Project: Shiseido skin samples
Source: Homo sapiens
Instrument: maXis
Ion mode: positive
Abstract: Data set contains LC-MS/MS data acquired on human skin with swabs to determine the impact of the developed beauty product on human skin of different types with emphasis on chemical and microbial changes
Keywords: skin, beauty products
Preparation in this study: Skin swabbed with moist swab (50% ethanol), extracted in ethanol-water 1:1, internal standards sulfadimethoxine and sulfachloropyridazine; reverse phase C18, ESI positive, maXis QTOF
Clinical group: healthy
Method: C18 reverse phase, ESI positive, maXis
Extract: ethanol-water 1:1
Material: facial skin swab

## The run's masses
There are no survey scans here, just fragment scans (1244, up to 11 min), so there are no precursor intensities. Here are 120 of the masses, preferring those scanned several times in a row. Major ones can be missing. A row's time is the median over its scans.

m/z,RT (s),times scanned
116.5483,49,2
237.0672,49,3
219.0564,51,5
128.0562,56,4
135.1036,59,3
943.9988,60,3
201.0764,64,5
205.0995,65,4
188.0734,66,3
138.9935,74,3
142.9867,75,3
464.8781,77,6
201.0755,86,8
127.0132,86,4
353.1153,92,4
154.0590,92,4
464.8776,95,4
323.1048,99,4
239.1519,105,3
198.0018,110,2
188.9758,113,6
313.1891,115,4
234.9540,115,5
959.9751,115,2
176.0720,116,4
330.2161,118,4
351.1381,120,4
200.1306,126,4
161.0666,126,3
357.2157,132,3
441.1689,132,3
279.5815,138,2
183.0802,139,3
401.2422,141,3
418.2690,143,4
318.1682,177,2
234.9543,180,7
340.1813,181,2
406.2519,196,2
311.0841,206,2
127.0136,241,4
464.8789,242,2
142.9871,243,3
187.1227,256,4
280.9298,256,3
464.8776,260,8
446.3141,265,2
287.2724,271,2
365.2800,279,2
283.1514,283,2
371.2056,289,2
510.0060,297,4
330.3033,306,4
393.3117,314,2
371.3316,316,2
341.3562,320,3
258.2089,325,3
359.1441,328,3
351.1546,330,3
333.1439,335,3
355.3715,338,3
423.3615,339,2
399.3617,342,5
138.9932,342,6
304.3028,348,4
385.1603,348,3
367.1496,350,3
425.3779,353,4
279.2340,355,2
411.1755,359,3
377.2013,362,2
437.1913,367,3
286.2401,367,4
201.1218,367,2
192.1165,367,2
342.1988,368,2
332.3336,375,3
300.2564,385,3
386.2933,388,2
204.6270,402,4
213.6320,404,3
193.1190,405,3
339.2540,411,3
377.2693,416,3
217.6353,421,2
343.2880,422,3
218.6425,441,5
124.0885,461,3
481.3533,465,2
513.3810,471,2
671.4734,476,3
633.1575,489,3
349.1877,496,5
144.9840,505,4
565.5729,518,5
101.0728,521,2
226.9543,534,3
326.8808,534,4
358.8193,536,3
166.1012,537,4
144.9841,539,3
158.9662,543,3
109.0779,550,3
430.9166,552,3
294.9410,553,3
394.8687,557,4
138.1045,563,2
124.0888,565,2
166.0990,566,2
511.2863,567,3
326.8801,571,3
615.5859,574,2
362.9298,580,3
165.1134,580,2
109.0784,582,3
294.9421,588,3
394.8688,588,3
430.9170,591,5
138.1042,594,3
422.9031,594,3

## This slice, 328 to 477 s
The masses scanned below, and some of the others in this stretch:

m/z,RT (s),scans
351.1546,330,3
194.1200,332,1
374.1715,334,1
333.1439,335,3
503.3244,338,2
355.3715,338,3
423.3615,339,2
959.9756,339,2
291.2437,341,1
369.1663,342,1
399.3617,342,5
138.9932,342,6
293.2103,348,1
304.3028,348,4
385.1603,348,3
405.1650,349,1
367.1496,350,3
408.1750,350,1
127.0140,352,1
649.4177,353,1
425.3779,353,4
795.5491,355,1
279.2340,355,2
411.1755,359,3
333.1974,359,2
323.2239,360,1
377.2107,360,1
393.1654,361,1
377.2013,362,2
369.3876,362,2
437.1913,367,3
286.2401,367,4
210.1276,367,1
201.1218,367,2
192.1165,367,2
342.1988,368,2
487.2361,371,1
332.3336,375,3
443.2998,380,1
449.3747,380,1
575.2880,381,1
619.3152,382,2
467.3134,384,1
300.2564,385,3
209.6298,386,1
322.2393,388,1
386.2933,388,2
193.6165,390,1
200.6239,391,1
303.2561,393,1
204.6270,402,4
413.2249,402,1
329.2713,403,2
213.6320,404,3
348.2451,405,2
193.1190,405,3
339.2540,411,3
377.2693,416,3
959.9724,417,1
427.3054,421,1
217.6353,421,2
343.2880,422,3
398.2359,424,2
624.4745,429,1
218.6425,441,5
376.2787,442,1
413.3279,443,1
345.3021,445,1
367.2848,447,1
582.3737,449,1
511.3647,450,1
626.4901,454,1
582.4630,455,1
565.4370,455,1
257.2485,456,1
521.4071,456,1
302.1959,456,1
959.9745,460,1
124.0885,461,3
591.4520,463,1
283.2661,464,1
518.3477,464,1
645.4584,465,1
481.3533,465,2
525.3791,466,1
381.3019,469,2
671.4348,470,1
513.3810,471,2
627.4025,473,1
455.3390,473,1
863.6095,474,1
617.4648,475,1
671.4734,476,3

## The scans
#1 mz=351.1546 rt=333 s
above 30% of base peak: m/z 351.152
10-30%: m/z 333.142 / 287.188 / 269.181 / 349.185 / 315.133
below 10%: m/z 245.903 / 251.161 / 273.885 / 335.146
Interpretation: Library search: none. No formula scored well. Precursor loses H2O to 333.142, 2 H2O to 315.133.

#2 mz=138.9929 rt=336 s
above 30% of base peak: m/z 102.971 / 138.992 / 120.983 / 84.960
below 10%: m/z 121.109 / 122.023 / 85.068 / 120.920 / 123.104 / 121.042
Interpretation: Reads as calcium adduct ion (CaCH7O5+).

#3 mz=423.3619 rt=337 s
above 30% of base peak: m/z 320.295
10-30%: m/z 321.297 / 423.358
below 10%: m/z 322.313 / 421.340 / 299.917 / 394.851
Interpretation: Tentative composition C25H47N2O3+. A better scan would help confirm this.
Possible structures for C25H46N2O3 [M+H]+ (probability): CCCCCC=CCC=CCCCCCCCC(=O)NCCC[N+](C)(C)CC(=O)[O-]: 0.28; other: 0.72
Peak assignments: 320.295 = C21H38NO+ (loss of C4H9NO2); 322.313 = C21H40NO+ (loss of C4H7NO2); 423.358 = precursor

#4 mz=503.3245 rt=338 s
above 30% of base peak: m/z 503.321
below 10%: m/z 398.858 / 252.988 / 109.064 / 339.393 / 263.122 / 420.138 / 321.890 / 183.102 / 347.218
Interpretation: Tentative composition C24H48NaO9+. This ion alone may not settle the call.

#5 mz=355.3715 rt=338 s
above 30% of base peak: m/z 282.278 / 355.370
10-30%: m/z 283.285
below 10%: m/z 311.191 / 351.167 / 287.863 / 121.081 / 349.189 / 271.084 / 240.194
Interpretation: Tentative composition C22H47N2O+. A better scan would help confirm this.
Peak assignments: 282.278 = C18H36NO+ (loss of C4H11N); 355.370 = precursor

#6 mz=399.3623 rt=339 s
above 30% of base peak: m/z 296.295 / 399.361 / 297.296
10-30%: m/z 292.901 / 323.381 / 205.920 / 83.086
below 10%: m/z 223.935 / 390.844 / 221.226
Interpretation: [M+H]+ of C23H46N2O3; a weak lead is pendecamaine, CCCCCCCCCCCCCCCC(=O)NCCC[N+](C)(C)CC(=O)[O-] or something close to it. A better scan would help confirm this.
Peak assignments: 83.086 = C6H11+; 221.226 = C16H29+ (loss of C7H18N2O3); 296.295 = C19H38NO+ (loss of C4H9NO2); 399.361 = precursor

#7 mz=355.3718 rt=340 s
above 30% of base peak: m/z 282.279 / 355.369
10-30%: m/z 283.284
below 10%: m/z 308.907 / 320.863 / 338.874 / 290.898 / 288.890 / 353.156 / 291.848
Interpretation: Tentative composition C22H47N2O+. A better scan would help confirm this.
Peak assignments: 282.279 = C18H36NO+ (loss of C4H11N); 355.369 = precursor

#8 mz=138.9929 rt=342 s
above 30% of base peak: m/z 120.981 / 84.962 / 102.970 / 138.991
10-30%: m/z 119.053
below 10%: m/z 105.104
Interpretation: Reads as calcium adduct ion (CaCH7O5+).

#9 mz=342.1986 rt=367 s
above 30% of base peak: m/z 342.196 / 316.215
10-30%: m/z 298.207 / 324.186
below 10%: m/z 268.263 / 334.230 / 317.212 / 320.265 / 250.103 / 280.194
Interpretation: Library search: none. No formula scored well. Precursor loses H2O to 324.186, CO2 to 298.207.

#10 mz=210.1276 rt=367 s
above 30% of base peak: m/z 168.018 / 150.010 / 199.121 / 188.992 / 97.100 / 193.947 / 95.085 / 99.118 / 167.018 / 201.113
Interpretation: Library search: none. No formula scored well. Fragments with one fitting formula: 99.118 C7H15+, 97.100 C7H13+.

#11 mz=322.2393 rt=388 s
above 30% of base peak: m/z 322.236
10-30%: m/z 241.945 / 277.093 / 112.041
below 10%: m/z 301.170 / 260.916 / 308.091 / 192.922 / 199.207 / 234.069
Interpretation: Tentative composition C17H33NNaO3+. This ion alone may not settle the call.

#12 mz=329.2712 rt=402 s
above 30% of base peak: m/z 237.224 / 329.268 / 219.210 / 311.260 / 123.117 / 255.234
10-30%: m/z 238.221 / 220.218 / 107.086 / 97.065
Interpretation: Probably MG 16:1, C19H36O4, as [M+H]+.
Peak assignments: 97.065 = C6H9O+; 107.086 = C8H11+; 123.117 = C9H15+; 219.210 = C16H27+; 237.224 = C16H29O+ (loss of C3H8O3); 255.234 = C16H31O2+ (loss of C3H6O2); 311.260 = C19H35O3+ (loss of H2O); 329.268 = precursor

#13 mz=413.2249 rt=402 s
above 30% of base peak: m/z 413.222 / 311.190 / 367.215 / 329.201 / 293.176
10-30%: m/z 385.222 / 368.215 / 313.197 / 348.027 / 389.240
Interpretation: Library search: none. No formula scored well.

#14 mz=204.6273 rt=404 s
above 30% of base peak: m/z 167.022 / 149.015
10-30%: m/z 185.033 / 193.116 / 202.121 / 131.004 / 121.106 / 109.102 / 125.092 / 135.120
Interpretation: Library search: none. No formula scored well.

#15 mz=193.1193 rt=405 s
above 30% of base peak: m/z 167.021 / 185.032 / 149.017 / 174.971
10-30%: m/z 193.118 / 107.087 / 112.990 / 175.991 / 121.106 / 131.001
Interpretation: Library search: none. No formula scored well.

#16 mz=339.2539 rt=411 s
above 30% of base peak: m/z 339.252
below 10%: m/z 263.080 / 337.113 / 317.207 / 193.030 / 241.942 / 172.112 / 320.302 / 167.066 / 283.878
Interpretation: Tentative composition C18H36NaO4+. This ion alone may not settle the call.

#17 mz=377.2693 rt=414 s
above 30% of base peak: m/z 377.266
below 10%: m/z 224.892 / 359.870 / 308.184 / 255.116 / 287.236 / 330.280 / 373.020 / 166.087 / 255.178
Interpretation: Tentative composition C21H38NaO4+. This ion alone may not settle the call.

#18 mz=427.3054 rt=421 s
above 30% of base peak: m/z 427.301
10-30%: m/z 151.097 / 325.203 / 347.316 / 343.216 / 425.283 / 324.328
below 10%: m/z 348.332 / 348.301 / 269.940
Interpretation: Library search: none. Candidate ion formulas, none certain: C24H43O6+ 0.08.

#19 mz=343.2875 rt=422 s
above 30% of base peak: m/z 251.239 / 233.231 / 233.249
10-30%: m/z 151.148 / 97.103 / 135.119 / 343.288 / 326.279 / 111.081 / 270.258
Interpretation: Tentative composition C20H39O4+. A better scan would help confirm this.

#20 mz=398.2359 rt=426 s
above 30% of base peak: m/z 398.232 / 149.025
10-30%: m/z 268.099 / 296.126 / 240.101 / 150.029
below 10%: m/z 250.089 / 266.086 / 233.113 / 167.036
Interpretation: [M+H]+ of C24H31NO4; best candidate, uncertain: Diethylamino hydroxybenzoyl hexyl benzoate, CCCCCCOC(=O)c1ccccc1C(=O)c1ccc(N(CC)CC)cc1O. Likely class: Benzene and substituted derivatives.
Possible structures for C24H31NO4 [M+H]+ (probability): Diethylamino hydroxybenzoyl hexyl benzoate, CCCCCCOC(=O)c1ccccc1C(=O)c1ccc(N(CC)CC)cc1O: 0.56; hexyl 2-[5-(diethylamino)-2-hydroxybenzoyl]benzoate, CCCCCCOC(=O)c1ccccc1C(=O)c1cc(N(CC)CC)ccc1O: 0.04; other: 0.40
Peak assignments: 149.025 = C8H5O3+; 240.101 = C15H14NO2+ (loss of C9H18O2); 268.099 = C16H14NO3+ (loss of C8H18O); 296.126 = C18H18NO3+ (loss of C6H14O); 398.232 = precursor

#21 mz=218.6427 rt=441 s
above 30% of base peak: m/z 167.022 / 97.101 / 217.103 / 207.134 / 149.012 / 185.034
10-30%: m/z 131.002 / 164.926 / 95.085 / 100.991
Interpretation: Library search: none. No formula scored well.

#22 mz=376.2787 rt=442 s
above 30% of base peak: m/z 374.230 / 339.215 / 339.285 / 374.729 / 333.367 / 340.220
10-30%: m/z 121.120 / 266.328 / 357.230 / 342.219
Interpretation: Tentative composition C21H39NNaO3+. This ion alone may not settle the call. Some main peaks are unassigned, so the spectrum may be mixed.

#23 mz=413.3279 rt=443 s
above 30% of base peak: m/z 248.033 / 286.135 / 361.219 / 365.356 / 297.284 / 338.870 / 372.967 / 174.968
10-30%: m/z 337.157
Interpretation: Tentative composition C22H46NaO5+. This ion alone may not settle the call.

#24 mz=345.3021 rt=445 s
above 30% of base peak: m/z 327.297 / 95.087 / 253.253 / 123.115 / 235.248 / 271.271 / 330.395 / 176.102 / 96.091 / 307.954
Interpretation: Tentative composition C20H41O4+.
Peak assignments: 95.087 = C7H11+; 123.115 = C9H15+; 253.253 = C17H33O+ (loss of C3H8O3)

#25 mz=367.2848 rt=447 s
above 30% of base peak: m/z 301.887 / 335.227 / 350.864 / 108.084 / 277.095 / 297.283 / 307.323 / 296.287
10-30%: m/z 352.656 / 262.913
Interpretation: Tentative composition C20H40NaO4+. This ion alone may not settle the call. Some main peaks are unassigned, so the spectrum may be mixed.

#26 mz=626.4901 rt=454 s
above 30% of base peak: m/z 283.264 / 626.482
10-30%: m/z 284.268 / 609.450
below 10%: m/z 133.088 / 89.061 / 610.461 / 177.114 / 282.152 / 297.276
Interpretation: [M+NH4]+ of C32H64O10; a weak lead is CCCCCCCCCCCCCCCC(=O)OCCOCCOCCOCCOCCOCCOCCOCCO or something close to it. A better scan would help confirm this.
Peak assignments: 89.061 = C4H9O2+; 133.088 = C6H13O3+; 283.264 = C18H35O2+; 626.482 = precursor

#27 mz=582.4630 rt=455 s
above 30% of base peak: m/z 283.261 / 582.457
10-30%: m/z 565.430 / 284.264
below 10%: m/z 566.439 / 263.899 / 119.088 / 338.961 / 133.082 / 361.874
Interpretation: Tentative composition C30H64NO9+. This ion alone may not settle the call.
Peak assignments: 283.261 = C18H35O2+; 565.430 = C30H61O9+ (loss of NH3); 582.457 = precursor

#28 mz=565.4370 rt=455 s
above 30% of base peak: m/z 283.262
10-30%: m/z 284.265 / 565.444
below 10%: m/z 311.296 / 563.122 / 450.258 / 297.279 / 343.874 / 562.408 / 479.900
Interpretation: Tentative composition C30H61O9+. A better scan would help confirm this.
Peak assignments: 283.262 = C18H35O2+; 311.296 = C20H39O2+

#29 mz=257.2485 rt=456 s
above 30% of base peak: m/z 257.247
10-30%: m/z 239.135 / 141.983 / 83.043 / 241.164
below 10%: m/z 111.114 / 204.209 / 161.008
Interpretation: Ion formula C16H33O2+; adduct and structure open. A better scan would help confirm this.

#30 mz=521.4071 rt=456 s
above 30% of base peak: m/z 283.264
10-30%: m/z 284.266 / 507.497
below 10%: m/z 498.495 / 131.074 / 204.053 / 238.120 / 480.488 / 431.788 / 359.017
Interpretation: [M+H]+ of C28H56O8; a weak lead is CCCCCCCCCCCCCCCC(=O)OCCOCCOCCOCCOCCOCCO or something close to it. A better scan would help confirm this.
Peak assignments: 283.264 = C18H35O2+

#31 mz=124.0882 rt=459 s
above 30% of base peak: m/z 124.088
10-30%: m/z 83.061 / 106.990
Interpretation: Tentative composition C6H10N3+. A better scan would help confirm this.
Peak assignments: 83.061 = C4H7N2+ (loss of C2H3N); 124.088 = precursor

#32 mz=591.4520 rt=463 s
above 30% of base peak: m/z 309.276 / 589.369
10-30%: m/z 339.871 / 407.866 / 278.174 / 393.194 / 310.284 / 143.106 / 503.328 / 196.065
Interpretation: Tentative composition C32H63O9+. A better scan would help confirm this. Some main peaks are unassigned, so the spectrum may be mixed.

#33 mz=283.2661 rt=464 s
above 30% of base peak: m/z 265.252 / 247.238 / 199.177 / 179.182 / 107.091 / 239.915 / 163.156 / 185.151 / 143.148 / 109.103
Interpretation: A weak lead: FA 18:1, C18H34O2, [M+H]+. Some main peaks are unassigned, so the spectrum may be mixed.

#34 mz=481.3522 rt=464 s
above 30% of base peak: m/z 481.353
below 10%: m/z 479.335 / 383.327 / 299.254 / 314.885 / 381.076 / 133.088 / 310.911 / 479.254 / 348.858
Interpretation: Tentative composition C26H50NaO6+. This ion alone may not settle the call.

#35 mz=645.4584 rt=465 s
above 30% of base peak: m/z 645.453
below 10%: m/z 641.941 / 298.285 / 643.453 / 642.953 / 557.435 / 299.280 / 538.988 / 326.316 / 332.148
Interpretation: Tentative composition C33H66NaO10+. This ion alone may not settle the call.

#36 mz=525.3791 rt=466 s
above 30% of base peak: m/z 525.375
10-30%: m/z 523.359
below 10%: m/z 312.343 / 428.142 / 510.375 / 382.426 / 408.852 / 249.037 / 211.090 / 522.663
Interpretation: Tentative composition C28H54NaO7+. A better scan would help confirm this.

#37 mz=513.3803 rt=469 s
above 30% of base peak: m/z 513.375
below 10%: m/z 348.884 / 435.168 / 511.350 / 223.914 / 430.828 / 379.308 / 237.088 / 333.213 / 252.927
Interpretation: Ion formula C27H54NaO7+; adduct and structure open. This ion alone may not settle the call.

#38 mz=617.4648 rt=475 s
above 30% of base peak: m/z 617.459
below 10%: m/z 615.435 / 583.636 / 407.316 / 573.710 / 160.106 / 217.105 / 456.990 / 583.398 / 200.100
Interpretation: Tentative composition C32H66NaO9+. This ion alone may not settle the call.

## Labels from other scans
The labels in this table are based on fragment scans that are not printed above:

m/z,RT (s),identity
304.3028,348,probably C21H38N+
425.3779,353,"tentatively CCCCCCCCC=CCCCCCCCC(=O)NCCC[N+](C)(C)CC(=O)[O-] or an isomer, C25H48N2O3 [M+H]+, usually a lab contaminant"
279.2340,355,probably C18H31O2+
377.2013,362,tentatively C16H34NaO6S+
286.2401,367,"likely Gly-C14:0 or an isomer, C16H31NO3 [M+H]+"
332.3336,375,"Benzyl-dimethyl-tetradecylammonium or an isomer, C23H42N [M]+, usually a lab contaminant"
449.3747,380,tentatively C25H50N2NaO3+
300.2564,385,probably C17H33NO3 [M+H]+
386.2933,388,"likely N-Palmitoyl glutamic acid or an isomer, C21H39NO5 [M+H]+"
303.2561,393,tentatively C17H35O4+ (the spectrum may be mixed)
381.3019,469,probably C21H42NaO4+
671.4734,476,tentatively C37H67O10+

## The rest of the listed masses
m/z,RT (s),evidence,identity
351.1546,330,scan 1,not assigned
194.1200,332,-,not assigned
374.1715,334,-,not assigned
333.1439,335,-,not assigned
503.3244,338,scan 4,tentatively C24H48NaO9+
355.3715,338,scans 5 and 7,tentatively C22H47N2O+
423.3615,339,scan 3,tentatively C25H47N2O3+
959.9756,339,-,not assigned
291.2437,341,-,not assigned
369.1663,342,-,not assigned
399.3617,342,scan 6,"tentatively pendecamaine or an isomer, C23H46N2O3 [M+H]+, usually a lab contaminant"
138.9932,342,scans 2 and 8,probably a calcium adduct ion
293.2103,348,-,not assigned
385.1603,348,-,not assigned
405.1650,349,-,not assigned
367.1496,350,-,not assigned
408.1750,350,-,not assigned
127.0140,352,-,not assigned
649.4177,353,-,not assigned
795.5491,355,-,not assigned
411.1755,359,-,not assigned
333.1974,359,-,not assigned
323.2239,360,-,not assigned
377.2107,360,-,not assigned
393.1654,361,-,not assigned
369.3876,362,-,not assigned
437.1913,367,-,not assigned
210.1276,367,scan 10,not assigned
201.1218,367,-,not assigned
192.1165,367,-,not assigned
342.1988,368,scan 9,not assigned
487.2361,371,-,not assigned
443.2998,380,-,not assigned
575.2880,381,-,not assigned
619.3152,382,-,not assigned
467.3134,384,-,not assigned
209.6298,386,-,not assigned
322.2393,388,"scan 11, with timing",probably [M+Na]+ of the molecule that gives 300.2564 (C17H33NO3)
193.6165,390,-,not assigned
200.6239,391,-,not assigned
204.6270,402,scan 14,not assigned
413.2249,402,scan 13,not assigned
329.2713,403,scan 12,"likely MG 16:1, C19H36O4 [M+H]+"
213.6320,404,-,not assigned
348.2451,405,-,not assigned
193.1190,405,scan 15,not assigned
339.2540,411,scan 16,tentatively C18H36NaO4+
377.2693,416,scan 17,tentatively C21H38NaO4+
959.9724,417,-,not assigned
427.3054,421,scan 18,not assigned
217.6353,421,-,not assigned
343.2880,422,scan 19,tentatively C20H39O4+
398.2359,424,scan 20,"tentatively Diethylamino hydroxybenzoyl hexyl benzoate, C24H31NO4 [M+H]+"
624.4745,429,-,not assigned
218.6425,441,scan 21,not assigned
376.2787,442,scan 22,tentatively C21H39NNaO3+ (the spectrum may be mixed)
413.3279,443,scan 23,tentatively C22H46NaO5+
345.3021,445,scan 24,tentatively C20H41O4+
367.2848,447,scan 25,tentatively C20H40NaO4+ (the spectrum may be mixed)
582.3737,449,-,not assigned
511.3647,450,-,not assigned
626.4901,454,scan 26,"tentatively CCCCCCCCCCCCCCCC(=O)OCCOCCOCCOCCOCCOCCOCCOCCO or an isomer, C32H64O10 [M+NH4]+, usually a lab contaminant"
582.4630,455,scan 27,tentatively C30H64NO9+
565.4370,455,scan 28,tentatively C30H61O9+
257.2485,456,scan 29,probably C16H33O2+
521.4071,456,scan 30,"tentatively CCCCCCCCCCCCCCCC(=O)OCCOCCOCCOCCOCCOCCO or an isomer, C28H56O8 [M+H]+, usually a lab contaminant"
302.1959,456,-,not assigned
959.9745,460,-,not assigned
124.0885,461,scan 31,tentatively C6H10N3+
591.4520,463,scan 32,tentatively C32H63O9+ (the spectrum may be mixed)
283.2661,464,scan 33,"tentatively FA 18:1, C18H34O2 [M+H]+ (the spectrum may be mixed)"
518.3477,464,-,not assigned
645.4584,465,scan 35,tentatively C33H66NaO10+
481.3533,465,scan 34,tentatively C26H50NaO6+
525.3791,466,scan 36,tentatively C28H54NaO7+
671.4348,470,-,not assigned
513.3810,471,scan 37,probably C27H54NaO7+
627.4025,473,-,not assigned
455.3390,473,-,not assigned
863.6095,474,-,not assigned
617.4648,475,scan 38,tentatively C32H66NaO9+

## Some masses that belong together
- At 385 s, 2 masses probably come from one molecule, C17H33NO3: 300.2564 [M+H]+ and 322.2393 [M+Na]+.